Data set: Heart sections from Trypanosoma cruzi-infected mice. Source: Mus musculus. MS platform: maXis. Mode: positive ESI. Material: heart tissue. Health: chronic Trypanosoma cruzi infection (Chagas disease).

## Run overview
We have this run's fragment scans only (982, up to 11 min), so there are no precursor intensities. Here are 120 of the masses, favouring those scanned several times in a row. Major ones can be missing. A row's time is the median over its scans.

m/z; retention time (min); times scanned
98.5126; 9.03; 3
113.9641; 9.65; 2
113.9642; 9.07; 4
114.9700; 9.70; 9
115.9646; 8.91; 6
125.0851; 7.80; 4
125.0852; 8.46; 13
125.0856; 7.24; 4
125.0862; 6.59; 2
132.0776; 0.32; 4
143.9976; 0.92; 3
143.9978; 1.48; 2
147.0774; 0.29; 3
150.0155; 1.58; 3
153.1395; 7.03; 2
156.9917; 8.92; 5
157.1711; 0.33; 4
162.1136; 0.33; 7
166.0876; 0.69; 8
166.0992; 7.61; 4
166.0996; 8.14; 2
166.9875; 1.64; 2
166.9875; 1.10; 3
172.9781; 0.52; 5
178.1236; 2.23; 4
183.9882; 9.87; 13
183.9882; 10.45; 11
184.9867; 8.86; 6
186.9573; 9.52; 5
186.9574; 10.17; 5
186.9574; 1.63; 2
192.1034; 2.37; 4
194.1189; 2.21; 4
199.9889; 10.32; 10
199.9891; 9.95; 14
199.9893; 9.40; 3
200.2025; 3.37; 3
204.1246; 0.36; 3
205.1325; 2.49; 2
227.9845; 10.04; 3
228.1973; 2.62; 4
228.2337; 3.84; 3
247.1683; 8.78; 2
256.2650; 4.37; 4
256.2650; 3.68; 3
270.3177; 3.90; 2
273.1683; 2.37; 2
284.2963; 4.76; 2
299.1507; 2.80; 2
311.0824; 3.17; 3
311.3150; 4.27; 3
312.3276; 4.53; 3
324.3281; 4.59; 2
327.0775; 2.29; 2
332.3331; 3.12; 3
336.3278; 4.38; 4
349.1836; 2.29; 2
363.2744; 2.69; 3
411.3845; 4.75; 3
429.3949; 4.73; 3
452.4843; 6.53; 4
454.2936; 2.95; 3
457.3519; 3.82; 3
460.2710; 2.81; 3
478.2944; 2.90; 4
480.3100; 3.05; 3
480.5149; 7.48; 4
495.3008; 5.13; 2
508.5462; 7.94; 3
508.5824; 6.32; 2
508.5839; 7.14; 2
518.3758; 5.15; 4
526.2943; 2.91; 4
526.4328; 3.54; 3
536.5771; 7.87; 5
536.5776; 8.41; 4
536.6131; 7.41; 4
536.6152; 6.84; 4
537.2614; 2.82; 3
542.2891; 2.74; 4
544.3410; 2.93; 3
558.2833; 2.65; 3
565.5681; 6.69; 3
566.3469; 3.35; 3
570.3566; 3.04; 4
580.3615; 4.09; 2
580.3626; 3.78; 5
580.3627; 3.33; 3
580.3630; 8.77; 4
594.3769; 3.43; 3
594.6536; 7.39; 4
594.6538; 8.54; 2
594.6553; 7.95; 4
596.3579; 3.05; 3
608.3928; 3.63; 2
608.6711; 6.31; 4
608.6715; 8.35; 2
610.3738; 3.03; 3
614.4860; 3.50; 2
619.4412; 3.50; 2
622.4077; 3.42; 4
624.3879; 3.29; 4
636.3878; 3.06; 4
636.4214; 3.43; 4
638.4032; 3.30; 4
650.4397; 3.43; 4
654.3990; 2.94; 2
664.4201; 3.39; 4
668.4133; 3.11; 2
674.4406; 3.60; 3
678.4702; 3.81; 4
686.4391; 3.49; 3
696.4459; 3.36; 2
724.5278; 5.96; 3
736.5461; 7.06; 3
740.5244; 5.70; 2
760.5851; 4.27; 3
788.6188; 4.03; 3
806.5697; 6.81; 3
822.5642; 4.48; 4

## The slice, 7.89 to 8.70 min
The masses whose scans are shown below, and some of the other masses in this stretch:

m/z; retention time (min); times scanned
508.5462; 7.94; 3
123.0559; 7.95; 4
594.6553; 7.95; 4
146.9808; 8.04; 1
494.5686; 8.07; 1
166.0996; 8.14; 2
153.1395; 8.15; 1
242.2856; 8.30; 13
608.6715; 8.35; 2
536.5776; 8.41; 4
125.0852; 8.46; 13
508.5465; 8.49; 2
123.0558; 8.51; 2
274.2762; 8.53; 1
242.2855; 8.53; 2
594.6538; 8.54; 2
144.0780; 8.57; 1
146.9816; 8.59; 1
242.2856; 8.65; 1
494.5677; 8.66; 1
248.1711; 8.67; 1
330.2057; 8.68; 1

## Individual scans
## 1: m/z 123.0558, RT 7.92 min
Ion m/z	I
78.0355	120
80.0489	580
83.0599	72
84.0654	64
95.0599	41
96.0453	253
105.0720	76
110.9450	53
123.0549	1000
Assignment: Neutral losses: HCN to 96.0453, HNCO to 80.0489, CH3NO to 78.0355. Likely Nicotinamide, NC(=O)c1cccnc1 (C6H6N2O, [M+H]+).
Possible structures for C6H6N2O [M+H]+ (probability): Nicotinamide, NC(=O)c1cccnc1 0.87; something else 0.13

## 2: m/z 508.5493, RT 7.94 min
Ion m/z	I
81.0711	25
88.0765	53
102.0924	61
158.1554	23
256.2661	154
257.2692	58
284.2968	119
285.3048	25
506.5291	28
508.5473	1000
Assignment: C34H70NO+; most likely C34H69NO as [M+H]+. No structure assigned. A better scan would help confirm this.
Possible structures for C34H69NO [M+H]+ (probability): N-octadecylhexadecanamide, CCCCCCCCCCCCCCCCCCNC(=O)CCCCCCCCCCCCCCC 0.35; N-hexadecyloctadecanamide, CCCCCCCCCCCCCCCCCC(=O)NCCCCCCCCCCCCCCCC 0.07; something else 0.58

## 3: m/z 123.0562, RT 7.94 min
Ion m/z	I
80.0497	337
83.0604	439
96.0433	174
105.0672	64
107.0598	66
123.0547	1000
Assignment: Neutral losses: HNCO to 80.0497. [M+H]+ of C6H6N2O; a weak lead is Isonicotinamide, NC(=O)c1ccncc1 or something close to it.

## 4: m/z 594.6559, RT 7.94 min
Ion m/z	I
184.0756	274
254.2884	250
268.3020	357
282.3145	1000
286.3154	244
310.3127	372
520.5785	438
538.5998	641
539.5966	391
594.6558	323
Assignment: No formula scored well. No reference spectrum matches.

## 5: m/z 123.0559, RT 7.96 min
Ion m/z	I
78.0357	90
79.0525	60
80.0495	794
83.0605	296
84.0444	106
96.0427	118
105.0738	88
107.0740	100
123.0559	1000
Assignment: Neutral losses: HNCO to 80.0495, CH3NO to 78.0357. Likely Nicotinamide, NC(=O)c1cccnc1 (C6H6N2O, [M+H]+). Likely class: Pyridines and derivatives.
Possible structures for C6H6N2O [M+H]+ (probability): Nicotinamide, NC(=O)c1cccnc1 0.86; Isonicotinamide, NC(=O)c1ccncc1 0.06; something else 0.08

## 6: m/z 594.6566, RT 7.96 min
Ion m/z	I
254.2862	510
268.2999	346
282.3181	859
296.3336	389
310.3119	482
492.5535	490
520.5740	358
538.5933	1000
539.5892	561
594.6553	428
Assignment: Neutral losses: C4H8 to 538.5933. The ion is C40H84NO+. A better scan would help confirm this.

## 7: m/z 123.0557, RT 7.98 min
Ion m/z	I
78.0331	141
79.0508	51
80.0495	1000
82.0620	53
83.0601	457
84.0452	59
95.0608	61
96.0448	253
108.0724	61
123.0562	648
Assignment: Neutral losses: HCN to 96.0448, HNCO to 80.0495. Assigned product ions: 96.0448 C5H6NO+, 80.0495 C5H6N+, 78.0331 C5H4N+. Likely Nicotinamide, NC(=O)c1cccnc1 (C6H6N2O, [M+H]+).
Possible structures for C6H6N2O [M+H]+ (probability): Nicotinamide, NC(=O)c1cccnc1 0.84; something else 0.16

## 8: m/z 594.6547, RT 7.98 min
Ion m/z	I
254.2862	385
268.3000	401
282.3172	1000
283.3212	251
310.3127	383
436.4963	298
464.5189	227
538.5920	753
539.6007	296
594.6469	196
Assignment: Neutral losses: C4H8 to 538.5920. Ion formula probably C40H84NO+.

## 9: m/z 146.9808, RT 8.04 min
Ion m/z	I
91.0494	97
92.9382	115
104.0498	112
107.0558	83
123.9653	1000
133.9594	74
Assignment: Likely inorganic or metal-containing ion.

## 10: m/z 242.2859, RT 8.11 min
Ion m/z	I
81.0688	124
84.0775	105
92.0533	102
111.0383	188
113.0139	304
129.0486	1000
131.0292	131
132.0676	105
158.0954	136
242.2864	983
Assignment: The ion is C16H36N+. A better scan would help confirm this. Some main peaks are unassigned, so the spectrum may be mixed.

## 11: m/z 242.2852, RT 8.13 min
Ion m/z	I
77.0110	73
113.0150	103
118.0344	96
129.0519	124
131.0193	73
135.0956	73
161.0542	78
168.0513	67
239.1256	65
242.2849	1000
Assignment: Ion formula probably C16H36N+. A better scan would help confirm this.

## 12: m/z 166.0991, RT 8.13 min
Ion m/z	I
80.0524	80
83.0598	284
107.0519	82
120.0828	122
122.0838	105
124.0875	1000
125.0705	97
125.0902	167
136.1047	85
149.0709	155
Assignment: Neutral losses: C2H2O to 124.0875. Formula candidates: C8H12N3O+ 0.68. Top candidate: [M+H]+ of C8H11N3O. Assuming C8H12N3O+: fragment formulas: 149.0709 C8H9N2O+, 124.0875 C6H10N3+, 83.0598 C4H7N2+. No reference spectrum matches.

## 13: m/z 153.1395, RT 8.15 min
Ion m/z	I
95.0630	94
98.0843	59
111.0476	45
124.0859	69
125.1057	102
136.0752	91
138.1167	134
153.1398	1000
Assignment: Ion formula probably C9H17N2+.

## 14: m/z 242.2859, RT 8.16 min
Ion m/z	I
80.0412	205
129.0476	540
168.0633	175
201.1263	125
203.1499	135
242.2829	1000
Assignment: Ion formula probably C16H36N+.

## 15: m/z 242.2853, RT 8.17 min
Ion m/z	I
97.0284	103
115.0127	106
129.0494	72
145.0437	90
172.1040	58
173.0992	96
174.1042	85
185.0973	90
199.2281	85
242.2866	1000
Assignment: Ion formula probably C16H36N+.

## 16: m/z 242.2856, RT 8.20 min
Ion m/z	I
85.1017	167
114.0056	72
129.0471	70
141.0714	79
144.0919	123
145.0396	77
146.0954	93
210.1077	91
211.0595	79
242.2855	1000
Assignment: Ion formula probably C16H36N+.

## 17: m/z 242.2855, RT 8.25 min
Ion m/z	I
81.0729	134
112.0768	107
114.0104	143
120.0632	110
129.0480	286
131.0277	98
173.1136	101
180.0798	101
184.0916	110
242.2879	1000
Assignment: No formula scored well. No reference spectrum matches.

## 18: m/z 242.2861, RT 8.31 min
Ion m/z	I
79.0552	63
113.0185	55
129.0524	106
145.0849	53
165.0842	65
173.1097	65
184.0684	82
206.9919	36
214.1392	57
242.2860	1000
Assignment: The ion is C16H36N+. A better scan would help confirm this.

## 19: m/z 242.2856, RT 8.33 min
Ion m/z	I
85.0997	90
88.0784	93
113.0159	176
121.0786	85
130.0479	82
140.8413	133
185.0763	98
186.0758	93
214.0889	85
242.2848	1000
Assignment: Ion formula probably C16H36N+. A better scan would help confirm this.

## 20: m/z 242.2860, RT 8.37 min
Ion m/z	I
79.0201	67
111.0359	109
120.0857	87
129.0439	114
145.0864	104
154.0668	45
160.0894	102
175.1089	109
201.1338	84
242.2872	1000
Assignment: Ion formula probably C16H36N+. A better scan would help confirm this.

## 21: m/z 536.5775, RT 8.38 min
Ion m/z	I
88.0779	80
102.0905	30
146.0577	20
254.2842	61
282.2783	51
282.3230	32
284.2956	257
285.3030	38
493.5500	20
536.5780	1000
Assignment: Assigned product ions: 284.2956 C18H38NO+, 282.2783 C18H36NO+, 254.2842 C17H36N+. [M+H]+ of C36H73NO; a weak lead is N-octadecyloctadecanamide, CCCCCCCCCCCCCCCCCCNC(=O)CCCCCCCCCCCCCCCCC or something close to it.

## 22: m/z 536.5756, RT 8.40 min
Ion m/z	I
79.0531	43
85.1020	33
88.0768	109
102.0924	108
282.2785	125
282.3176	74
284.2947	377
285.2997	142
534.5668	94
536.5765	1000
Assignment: C36H74NO+; most likely C36H73NO as [M+H]+. No structure assigned.
Possible structures for C36H73NO [M+H]+ (probability): N-octadecyloctadecanamide, CCCCCCCCCCCCCCCCCCNC(=O)CCCCCCCCCCCCCCCCC 0.48; 16-methyl-N-(16-methylheptadecyl)heptadecanamide, CC(C)CCCCCCCCCCCCCCCNC(=O)CCCCCCCCCCCCCCC(C)C 0.03; something else 0.49

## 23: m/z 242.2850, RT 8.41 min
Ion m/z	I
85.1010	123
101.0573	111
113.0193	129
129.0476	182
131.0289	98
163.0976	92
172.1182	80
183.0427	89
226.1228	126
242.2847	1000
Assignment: Ion formula probably C16H36N+.

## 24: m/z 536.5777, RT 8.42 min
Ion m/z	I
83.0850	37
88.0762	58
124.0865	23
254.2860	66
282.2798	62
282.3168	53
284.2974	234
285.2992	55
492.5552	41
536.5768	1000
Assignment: C36H74NO+; most likely C36H73NO as [M+H]+. No structure assigned.
Possible structures for C36H73NO [M+H]+ (probability): N-octadecyloctadecanamide, CCCCCCCCCCCCCCCCCCNC(=O)CCCCCCCCCCCCCCCCC 0.38; 16-methyl-N-(16-methylheptadecyl)heptadecanamide, CC(C)CCCCCCCCCCCCCCCNC(=O)CCCCCCCCCCCCCCC(C)C 0.04; something else 0.58

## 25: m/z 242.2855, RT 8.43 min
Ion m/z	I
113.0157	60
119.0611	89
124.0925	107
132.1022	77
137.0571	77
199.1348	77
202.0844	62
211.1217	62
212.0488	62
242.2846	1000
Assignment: Ion formula probably C16H36N+. A better scan would help confirm this.

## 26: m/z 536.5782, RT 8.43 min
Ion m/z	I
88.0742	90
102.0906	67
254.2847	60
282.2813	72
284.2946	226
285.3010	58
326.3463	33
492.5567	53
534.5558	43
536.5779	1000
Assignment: C36H74NO+; most likely C36H73NO as [M+H]+. No structure assigned. A better scan would help confirm this.
Possible structures for C36H73NO [M+H]+ (probability): N-octadecyloctadecanamide, CCCCCCCCCCCCCCCCCCNC(=O)CCCCCCCCCCCCCCCCC 0.46; CCCCCCCCCCCCCCCCCCNC(=O)CCCCCCCCCCCCCCC(C)C (in silico) 0.03; something else 0.51

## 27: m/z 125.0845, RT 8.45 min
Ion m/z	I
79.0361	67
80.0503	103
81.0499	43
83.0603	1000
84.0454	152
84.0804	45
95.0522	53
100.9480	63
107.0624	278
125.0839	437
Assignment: Small ions: 84.0454 C4H6NO+, 80.0503 C5H6N+. Commonly read as 84.0454 (glutamate or glutamine fragment), though other structures fit. No formula scored well. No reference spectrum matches.

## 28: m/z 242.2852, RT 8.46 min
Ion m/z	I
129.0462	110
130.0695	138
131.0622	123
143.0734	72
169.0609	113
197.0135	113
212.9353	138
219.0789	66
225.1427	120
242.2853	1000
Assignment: Ion formula probably C16H36N+.

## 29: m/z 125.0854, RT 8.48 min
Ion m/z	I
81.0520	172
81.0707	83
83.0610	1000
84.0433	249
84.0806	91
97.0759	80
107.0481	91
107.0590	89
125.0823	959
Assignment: Small ions: 81.0707 C6H9+. No formula scored well. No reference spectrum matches.

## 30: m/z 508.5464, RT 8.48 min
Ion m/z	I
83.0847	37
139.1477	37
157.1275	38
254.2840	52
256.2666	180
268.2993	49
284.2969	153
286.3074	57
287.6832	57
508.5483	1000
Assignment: Assigned product ions: 284.2969 C18H38NO+, 268.2993 C18H38N+, 256.2666 C16H34NO+, 254.2840 C17H36N+, 139.1477 C10H19+, 83.0847 C6H11+. Ion formula probably C34H70NO+.

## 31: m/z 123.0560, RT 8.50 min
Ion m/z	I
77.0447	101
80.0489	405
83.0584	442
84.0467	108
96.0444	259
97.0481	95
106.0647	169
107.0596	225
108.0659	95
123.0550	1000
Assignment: Neutral losses: HCN to 96.0444. The ion is C6H7N2O+. A better scan would help confirm this.

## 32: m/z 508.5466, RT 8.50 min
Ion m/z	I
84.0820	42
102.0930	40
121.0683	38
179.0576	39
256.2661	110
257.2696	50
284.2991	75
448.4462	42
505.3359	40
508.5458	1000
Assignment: Ion formula probably C34H70NO+.

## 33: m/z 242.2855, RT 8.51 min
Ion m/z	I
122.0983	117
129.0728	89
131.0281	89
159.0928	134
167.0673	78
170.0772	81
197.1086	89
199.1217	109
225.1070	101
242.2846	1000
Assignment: Ion formula probably C16H36N+. A better scan would help confirm this.

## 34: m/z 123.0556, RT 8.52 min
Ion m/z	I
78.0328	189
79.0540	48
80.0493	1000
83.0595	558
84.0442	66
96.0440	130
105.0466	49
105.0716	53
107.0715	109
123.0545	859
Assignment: Neutral losses: HCN to 96.0440, HNCO to 80.0493. Likely Nicotinamide, NC(=O)c1cccnc1 (C6H6N2O, [M+H]+).
Possible structures for C6H6N2O [M+H]+ (probability): Nicotinamide, NC(=O)c1cccnc1 0.82; something else 0.18

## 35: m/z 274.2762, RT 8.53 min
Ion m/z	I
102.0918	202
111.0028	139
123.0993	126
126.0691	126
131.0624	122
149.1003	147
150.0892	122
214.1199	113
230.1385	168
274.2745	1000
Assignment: Ion formula probably C16H36NO2+. A better scan would help confirm this.

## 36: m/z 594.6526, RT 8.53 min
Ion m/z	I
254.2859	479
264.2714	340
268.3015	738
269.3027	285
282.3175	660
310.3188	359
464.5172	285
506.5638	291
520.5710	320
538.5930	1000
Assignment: Neutral losses: C4H8 to 538.5930. The ion is C40H84NO+. A better scan would help confirm this.

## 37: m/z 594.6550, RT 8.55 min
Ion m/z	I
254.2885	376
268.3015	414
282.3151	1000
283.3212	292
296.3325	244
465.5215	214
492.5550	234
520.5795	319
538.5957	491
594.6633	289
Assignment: Neutral losses: C4H8 to 538.5957. Assigned ions: 538.5957 C36H76NO+, 282.3151 C19H40N+, 268.3015 C18H38N+. Ion formula probably C40H84NO+.
Possible structures for C40H84NO [M]+ (probability): 2-hydroxypropyl-methyl-dioctadecylazanium, CCCCCCCCCCCCCCCCCC[N+](C)(CCCCCCCCCCCCCCCCCC)CC(C)O 0.15; something else 0.85

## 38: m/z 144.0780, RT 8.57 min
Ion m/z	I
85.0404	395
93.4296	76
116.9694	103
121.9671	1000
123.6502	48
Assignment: Ion formula probably C5H10N3O2+. A better scan would help confirm this. Some main peaks are unassigned, so the spectrum may be mixed.

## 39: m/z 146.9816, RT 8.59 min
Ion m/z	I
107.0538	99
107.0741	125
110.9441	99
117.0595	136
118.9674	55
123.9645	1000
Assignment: Likely inorganic or metal-containing ion. A better scan would help confirm this.

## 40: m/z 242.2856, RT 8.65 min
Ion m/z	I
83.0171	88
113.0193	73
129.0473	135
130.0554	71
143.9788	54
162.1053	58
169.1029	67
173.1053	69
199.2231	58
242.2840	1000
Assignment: Ion formula probably C16H36N+. A better scan would help confirm this.

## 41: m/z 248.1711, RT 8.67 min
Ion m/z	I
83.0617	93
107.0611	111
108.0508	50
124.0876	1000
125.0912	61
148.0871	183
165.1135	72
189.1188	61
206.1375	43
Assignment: The ion is C12H19N6+. The selected precursor is its M+1 isotope peak.

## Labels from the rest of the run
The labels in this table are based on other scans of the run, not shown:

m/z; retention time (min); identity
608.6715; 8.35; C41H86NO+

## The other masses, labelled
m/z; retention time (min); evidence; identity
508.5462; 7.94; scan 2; probably C34H69NO [M+H]+
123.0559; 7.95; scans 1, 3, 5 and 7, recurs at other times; likely Nicotinamide, C6H6N2O [M+H]+ (perhaps background, or a peak's tail)
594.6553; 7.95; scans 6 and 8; probably C40H84NO+
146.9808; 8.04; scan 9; probably an inorganic or metal-containing ion
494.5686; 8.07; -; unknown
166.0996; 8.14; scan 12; unknown
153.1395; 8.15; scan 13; tentatively C9H17N2+
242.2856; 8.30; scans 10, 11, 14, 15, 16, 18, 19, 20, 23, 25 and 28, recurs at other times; probably C16H36N+ (the spectrum may be mixed) (perhaps background, or a peak's tail)
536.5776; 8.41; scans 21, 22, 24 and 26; tentatively N-octadecyloctadecanamide or an isomer, C36H73NO [M+H]+, usually a lab contaminant
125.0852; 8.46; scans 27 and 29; unknown
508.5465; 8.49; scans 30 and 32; tentatively C34H70NO+
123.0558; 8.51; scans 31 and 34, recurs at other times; likely Nicotinamide, C6H6N2O [M+H]+ (perhaps background, or a peak's tail)
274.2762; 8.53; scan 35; tentatively C16H36NO2+
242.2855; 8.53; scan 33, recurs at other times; tentatively C16H36N+ (perhaps background, or a peak's tail)
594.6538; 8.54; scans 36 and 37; probably C40H84NO+
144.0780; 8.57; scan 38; tentatively C5H10N3O2+ (the spectrum may be mixed)
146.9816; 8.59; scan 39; probably an inorganic or metal-containing ion
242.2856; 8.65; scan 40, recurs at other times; tentatively C16H36N+ (perhaps background, or a peak's tail)
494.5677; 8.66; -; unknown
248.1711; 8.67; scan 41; perhaps an isotope peak of C12H19N6+
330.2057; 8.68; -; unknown